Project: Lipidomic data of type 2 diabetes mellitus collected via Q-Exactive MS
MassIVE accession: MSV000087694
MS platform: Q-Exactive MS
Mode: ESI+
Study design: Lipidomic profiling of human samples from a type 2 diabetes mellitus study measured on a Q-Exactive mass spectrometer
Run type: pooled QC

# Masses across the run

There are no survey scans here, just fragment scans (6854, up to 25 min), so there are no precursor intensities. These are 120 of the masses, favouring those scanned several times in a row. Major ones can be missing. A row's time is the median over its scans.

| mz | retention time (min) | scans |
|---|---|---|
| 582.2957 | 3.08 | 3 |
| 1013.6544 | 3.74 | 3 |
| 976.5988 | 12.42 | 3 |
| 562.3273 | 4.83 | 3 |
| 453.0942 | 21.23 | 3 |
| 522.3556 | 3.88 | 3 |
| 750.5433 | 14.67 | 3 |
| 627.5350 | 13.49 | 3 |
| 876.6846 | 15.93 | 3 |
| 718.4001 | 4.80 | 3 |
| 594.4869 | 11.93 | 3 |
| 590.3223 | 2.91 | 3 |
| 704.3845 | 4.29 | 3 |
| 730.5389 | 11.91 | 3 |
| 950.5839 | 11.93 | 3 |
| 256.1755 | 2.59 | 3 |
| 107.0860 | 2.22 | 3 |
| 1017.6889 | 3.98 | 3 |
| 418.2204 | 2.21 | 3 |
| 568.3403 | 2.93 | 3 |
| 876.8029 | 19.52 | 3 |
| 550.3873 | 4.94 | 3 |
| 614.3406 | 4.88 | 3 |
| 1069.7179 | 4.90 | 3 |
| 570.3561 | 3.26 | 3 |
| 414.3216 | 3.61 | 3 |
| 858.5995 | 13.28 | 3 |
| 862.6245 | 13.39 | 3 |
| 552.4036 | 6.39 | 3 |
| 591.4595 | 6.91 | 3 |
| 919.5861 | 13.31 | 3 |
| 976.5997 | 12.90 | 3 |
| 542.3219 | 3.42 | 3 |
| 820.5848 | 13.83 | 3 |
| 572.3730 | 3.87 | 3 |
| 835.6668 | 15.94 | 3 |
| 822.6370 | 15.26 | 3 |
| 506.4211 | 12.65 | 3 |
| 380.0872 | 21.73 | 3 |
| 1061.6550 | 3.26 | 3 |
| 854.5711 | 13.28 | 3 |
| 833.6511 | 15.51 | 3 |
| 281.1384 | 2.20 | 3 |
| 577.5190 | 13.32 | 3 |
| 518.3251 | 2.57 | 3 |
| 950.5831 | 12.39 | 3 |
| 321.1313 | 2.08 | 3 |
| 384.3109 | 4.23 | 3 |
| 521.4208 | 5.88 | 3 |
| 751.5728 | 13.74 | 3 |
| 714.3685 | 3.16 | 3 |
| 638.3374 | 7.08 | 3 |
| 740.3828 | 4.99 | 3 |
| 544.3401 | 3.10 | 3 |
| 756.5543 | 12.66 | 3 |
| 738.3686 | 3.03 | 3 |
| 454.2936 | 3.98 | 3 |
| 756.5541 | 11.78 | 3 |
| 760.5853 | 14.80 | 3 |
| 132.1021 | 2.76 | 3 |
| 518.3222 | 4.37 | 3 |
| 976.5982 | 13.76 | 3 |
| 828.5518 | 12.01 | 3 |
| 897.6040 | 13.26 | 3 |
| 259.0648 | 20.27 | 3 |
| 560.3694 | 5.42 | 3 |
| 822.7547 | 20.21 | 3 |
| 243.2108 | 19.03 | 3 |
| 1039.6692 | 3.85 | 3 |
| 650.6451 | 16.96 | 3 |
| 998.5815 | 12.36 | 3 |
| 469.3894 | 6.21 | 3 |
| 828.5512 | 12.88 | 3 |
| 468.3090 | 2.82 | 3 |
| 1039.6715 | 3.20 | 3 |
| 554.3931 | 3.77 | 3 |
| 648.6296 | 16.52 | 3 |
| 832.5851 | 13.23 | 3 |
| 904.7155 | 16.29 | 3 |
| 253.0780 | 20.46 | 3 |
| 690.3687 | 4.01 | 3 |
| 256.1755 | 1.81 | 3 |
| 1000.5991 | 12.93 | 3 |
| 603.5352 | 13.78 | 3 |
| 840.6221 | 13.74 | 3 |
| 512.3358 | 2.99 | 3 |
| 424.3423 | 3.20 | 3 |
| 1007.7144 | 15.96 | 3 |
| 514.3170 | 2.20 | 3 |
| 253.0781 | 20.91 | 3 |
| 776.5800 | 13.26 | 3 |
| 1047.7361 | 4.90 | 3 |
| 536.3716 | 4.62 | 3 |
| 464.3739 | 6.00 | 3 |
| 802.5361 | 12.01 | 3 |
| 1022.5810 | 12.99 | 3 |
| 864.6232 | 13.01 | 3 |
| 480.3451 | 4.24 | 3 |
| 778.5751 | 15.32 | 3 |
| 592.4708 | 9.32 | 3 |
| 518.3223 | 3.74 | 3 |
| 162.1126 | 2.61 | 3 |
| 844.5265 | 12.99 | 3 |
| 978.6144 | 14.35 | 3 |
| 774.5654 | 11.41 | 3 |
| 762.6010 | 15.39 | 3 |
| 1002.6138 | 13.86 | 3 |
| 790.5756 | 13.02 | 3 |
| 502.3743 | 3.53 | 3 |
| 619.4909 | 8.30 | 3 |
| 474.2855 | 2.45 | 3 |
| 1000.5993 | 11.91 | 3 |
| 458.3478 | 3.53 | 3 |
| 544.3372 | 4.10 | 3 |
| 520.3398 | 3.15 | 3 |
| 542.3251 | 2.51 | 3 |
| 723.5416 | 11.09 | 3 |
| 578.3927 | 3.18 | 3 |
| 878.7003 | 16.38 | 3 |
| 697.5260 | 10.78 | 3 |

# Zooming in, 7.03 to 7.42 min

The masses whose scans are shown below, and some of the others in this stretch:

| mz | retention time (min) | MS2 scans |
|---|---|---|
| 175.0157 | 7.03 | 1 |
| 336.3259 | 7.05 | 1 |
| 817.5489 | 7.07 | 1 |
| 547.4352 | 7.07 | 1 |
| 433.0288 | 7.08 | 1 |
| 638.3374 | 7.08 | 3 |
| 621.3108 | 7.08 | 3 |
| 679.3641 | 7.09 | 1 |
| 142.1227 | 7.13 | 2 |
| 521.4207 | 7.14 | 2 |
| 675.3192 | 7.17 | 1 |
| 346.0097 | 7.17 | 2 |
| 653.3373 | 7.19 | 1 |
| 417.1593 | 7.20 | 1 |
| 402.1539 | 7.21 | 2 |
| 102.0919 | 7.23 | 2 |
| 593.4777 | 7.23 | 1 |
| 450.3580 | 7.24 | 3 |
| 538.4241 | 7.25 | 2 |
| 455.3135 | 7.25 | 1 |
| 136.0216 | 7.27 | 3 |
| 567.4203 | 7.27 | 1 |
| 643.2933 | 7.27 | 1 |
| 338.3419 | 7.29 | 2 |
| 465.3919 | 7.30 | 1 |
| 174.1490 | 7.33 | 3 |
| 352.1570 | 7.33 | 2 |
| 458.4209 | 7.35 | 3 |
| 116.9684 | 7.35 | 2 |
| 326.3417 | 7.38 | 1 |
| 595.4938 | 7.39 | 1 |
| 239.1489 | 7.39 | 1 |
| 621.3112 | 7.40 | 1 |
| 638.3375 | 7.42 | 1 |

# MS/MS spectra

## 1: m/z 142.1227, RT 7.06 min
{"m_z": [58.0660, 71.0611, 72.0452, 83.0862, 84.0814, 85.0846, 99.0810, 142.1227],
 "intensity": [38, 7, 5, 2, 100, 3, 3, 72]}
Likely formula C8H15NO ([M+H]+, ion C8H16NO+). Estimated probability 0.72.
Peak formulas, by exact mass: 142.1227 C8H16NO+ precursor | 84.0814 C5H10N+ (loss of C3H6O) | 72.0452 C3H6NO+ (loss of C5H10) | 58.0660 C3H8N+ (loss of C5H8O)

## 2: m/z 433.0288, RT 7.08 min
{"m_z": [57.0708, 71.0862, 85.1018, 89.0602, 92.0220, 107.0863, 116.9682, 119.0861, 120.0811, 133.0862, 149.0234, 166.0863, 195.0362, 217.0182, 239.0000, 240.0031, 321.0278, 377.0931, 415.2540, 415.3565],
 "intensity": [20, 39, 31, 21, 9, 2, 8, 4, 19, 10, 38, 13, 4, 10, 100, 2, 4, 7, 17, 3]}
Low-mass fragments fit 133.0862 C6H13O3+, 120.0811 C8H10N+, 89.0602 C4H9O2+, 85.1018 C6H13+, 71.0862 C5H11+. Possible markers: 120.0811 (phenylalanine immonium), 89.0602 (polyethylene glycol unit). No confident formula. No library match.

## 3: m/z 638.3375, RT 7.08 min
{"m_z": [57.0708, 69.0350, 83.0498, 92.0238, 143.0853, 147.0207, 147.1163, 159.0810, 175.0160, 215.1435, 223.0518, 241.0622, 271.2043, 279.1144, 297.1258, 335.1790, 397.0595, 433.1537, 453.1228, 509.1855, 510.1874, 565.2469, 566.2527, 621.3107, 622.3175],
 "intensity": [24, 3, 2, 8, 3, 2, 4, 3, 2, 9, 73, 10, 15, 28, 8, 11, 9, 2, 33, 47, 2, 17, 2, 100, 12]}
Best ion formula, uncertain: C33H54NO7P2+.

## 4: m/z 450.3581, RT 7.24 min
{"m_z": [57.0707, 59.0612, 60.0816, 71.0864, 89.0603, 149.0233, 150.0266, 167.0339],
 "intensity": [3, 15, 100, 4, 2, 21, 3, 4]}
Best ion formula, uncertain: C27H48NO4+. Another ion of the same compound would help confirm this. Estimated probability 0.83.
Peak formulas, by exact mass: 149.0233 C8H5O3+ | 71.0864 C5H11+

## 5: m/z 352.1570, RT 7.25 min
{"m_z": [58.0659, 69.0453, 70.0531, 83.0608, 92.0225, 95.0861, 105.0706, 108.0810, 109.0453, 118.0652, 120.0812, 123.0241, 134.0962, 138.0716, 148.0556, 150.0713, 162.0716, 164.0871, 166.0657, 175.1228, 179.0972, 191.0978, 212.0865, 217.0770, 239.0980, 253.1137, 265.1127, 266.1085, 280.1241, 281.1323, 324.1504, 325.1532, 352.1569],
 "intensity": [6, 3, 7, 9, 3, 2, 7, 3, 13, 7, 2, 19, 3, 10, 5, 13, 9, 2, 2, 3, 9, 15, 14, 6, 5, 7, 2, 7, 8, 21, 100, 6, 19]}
Low-mass fragments fit 118.0652 C8H8N+, 105.0706 C8H9+, 83.0608 C4H7N2+. No confident formula. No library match.

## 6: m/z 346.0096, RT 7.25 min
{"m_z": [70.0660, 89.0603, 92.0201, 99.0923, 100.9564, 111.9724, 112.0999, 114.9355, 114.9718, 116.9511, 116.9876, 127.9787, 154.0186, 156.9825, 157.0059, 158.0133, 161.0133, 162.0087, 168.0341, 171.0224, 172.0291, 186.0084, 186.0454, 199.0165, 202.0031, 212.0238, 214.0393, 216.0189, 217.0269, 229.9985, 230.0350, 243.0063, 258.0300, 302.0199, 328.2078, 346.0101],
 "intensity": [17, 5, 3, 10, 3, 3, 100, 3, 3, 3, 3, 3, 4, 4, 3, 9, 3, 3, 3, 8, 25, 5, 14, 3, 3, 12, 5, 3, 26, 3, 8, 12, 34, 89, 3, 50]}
Precursor loses CO2 to 302.0199. Low-mass fragments fit 99.0923 C5H11N2+. No confident formula. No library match.

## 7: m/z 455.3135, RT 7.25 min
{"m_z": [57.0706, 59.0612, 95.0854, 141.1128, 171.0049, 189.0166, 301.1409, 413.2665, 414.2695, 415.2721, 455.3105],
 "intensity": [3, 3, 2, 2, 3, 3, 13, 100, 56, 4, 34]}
Best ion formula, uncertain: C27H44NaO4+.

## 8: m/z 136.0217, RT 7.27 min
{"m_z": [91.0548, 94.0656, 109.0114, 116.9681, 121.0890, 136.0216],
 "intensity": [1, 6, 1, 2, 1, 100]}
Best ion formula, uncertain: C7H6NS+.

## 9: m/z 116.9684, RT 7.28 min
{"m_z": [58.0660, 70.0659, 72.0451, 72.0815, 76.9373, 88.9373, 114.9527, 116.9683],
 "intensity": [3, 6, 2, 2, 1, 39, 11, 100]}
Reads as inorganic or metal-containing ion. Estimated probability 0.80.

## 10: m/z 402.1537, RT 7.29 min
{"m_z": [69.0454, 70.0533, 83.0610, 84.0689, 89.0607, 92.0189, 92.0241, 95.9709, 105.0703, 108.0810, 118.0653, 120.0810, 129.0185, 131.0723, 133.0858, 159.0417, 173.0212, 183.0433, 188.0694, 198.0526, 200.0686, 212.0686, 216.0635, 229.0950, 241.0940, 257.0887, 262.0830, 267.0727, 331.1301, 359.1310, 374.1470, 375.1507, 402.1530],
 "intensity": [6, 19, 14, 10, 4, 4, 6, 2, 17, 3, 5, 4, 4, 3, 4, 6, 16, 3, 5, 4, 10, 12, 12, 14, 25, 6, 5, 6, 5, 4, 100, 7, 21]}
Low-mass fragments fit 105.0703 C8H9+, 83.0610 C4H7N2+, 69.0454 C3H5N2+. Formula candidates: C15H22ClN9NaO+ 0.36. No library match.

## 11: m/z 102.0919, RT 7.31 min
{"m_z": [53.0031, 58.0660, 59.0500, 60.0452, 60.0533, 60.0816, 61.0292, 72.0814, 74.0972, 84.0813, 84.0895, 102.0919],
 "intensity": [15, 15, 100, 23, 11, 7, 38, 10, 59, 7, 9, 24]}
Best ion formula, uncertain: C5H12NO+. Estimated probability 0.90.
Peak formulas, by exact mass: 102.0919 C5H12NO+ precursor | 84.0813 C5H10N+ (loss of H2O) | 74.0972 C4H12N+ (loss of CO) | 72.0814 C4H10N+ (loss of CH2O) | 60.0816 C3H10N+ (loss of C2H2O) | 60.0452 C2H6NO+ (loss of C3H6) | 59.0500 C3H7O+ (loss of C2H5N) | 58.0660 C3H8N+ (loss of C2H4O)

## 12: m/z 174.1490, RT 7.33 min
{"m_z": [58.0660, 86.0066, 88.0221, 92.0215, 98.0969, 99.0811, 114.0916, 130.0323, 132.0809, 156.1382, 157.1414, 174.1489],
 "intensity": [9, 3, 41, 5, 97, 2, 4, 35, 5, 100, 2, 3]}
The ion is C9H20NO2+. Estimated probability 1.00.
Peak formulas, by exact mass: 174.1489 C9H20NO2+ precursor | 156.1382 C9H18NO+ (loss of H2O) | 114.0916 C6H12NO+ (loss of C3H8O) | 98.0969 C6H12N+ (loss of C3H8O2) | 58.0660 C3H8N+

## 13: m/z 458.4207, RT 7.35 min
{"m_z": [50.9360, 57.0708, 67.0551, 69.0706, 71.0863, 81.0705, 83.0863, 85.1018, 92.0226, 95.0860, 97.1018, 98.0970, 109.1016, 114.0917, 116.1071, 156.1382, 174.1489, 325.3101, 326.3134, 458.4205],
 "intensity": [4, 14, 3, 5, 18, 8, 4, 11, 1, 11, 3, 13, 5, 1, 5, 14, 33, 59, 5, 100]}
The ion is C27H56NO4+. Estimated probability 0.98. Likely class: Fatty Acyls.
Peak formulas, by exact mass: 458.4205 C27H56NO4+ precursor | 174.1489 C9H20NO2+ | 156.1382 C9H18NO+ | 116.1071 C6H14NO+ | 109.1016 C8H13+ | 98.0970 C6H12N+ | 97.1018 C7H13+ | 95.0860 C7H11+ | 85.1018 C6H13+ | 83.0863 C6H11+ | 81.0705 C6H9+ | 71.0863 C5H11+ | 69.0706 C5H9+ | 67.0551 C5H7+ | 57.0708 C4H9+

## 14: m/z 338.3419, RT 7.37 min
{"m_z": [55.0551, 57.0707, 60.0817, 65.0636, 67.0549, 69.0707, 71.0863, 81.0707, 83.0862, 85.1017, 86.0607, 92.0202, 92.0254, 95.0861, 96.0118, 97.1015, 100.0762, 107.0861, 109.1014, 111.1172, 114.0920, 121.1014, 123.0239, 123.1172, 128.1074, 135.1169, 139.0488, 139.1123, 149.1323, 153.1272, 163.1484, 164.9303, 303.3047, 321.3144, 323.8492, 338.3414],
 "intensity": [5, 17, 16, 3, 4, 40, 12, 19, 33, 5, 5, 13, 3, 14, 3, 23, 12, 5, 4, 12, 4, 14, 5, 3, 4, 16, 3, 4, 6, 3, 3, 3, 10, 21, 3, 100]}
A weak lead: FA 22:1 amide, C22H43NO, [M+H]+. Estimated probability 0.56.
Peak formulas, by exact mass: 338.3414 C22H44NO+ precursor | 163.1484 C12H19+ | 153.1272 C10H17O+ | 149.1323 C11H17+ | 139.1123 C9H15O+ | 135.1169 C10H15+ | 128.1074 C7H14NO+ | 123.1172 C9H15+ | 121.1014 C9H13+ | 114.0920 C6H12NO+ | 111.1172 C8H15+ | 109.1014 C8H13+ | 107.0861 C8H11+ | 100.0762 C5H10NO+ | 97.1015 C7H13+ | 95.0861 C7H11+ | 86.0607 C4H8NO+ | 85.1017 C6H13+ | 83.0862 C6H11+ | 81.0707 C6H9+ | 71.0863 C5H11+ | 69.0707 C5H9+ | 67.0549 C5H7+ | 60.0817 C3H10N+ | 57.0707 C4H9+ | 55.0551 C4H7+

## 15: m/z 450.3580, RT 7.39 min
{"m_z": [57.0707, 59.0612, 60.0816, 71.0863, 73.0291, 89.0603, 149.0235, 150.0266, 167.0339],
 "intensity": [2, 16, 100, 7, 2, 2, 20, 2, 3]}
Best ion formula, uncertain: C27H48NO4+. Another ion of the same compound would help confirm this. Estimated probability 0.84.
Peak formulas, by exact mass: 149.0235 C8H5O3+ | 71.0863 C5H11+

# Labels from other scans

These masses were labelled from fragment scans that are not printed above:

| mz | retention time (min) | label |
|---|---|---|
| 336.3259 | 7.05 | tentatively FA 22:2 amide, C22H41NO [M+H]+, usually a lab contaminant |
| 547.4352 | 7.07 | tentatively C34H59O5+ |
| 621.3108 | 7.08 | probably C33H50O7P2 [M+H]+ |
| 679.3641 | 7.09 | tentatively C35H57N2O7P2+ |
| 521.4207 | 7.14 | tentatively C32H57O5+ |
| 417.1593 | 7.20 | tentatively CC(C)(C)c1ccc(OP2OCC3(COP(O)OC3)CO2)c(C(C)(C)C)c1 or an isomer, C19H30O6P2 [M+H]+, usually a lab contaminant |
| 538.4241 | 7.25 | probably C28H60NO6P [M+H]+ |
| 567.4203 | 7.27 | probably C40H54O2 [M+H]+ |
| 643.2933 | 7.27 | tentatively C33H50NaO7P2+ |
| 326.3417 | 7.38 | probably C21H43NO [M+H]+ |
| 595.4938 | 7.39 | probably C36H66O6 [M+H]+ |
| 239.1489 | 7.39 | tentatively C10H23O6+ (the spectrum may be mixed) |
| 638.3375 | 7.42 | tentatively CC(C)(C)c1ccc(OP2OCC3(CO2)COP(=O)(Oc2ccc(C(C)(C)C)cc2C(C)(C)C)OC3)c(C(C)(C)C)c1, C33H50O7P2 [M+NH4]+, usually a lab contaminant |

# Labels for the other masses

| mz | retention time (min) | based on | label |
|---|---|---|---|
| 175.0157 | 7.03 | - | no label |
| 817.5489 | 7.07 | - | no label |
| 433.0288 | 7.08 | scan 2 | no label |
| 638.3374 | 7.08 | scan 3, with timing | probably [M+NH4]+ of the molecule that gives 621.3108 (C33H50O7P2) |
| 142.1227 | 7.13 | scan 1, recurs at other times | probably C8H15NO [M+H]+ (perhaps background, or a peak's tail) |
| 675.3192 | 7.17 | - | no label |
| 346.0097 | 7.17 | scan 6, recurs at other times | no label (perhaps background, or a peak's tail) |
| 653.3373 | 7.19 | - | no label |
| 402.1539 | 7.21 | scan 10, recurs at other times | no label (perhaps background, or a peak's tail) |
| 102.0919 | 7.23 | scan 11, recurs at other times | tentatively C5H12NO+ (perhaps background, or a peak's tail) |
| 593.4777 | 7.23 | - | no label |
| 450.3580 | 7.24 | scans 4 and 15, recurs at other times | tentatively C27H48NO4+ (perhaps background, or a peak's tail) |
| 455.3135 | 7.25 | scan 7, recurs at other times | tentatively C27H44NaO4+ (perhaps background, or a peak's tail) |
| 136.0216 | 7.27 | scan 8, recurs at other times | tentatively C7H6NS+ (perhaps background, or a peak's tail) |
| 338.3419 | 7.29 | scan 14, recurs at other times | tentatively FA 22:1 amide, C22H43NO [M+H]+, usually a lab contaminant (perhaps background, or a peak's tail) |
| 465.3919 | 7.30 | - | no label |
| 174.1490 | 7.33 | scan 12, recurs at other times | C9H20NO2+ (perhaps background, or a peak's tail) |
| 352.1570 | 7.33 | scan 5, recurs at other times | no label (perhaps background, or a peak's tail) |
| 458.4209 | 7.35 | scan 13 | C27H56NO4+ |
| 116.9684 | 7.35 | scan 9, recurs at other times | probably an inorganic or metal-containing ion (perhaps background, or a peak's tail) |
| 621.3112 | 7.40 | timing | probably [M+H]+ of the molecule that gives 638.3375 (C33H50O7P2), usually a lab contaminant |

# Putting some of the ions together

- At 7.08 min, 2 masses probably come from one molecule, C33H50O7P2: 621.3108 [M+H]+ and 638.3374 [M+NH4]+.
- At 7.42 min, 2 masses probably come from one molecule, tentatively CC(C)(C)c1ccc(OP2OCC3(CO2)COP(=O)(Oc2ccc(C(C)(C)C)cc2C(C)(C)C)OC3)c(C(C)(C)C)c1 (C33H50O7P2), usually a lab contaminant: 638.3375 [M+NH4]+ and 621.3112 [M+H]+.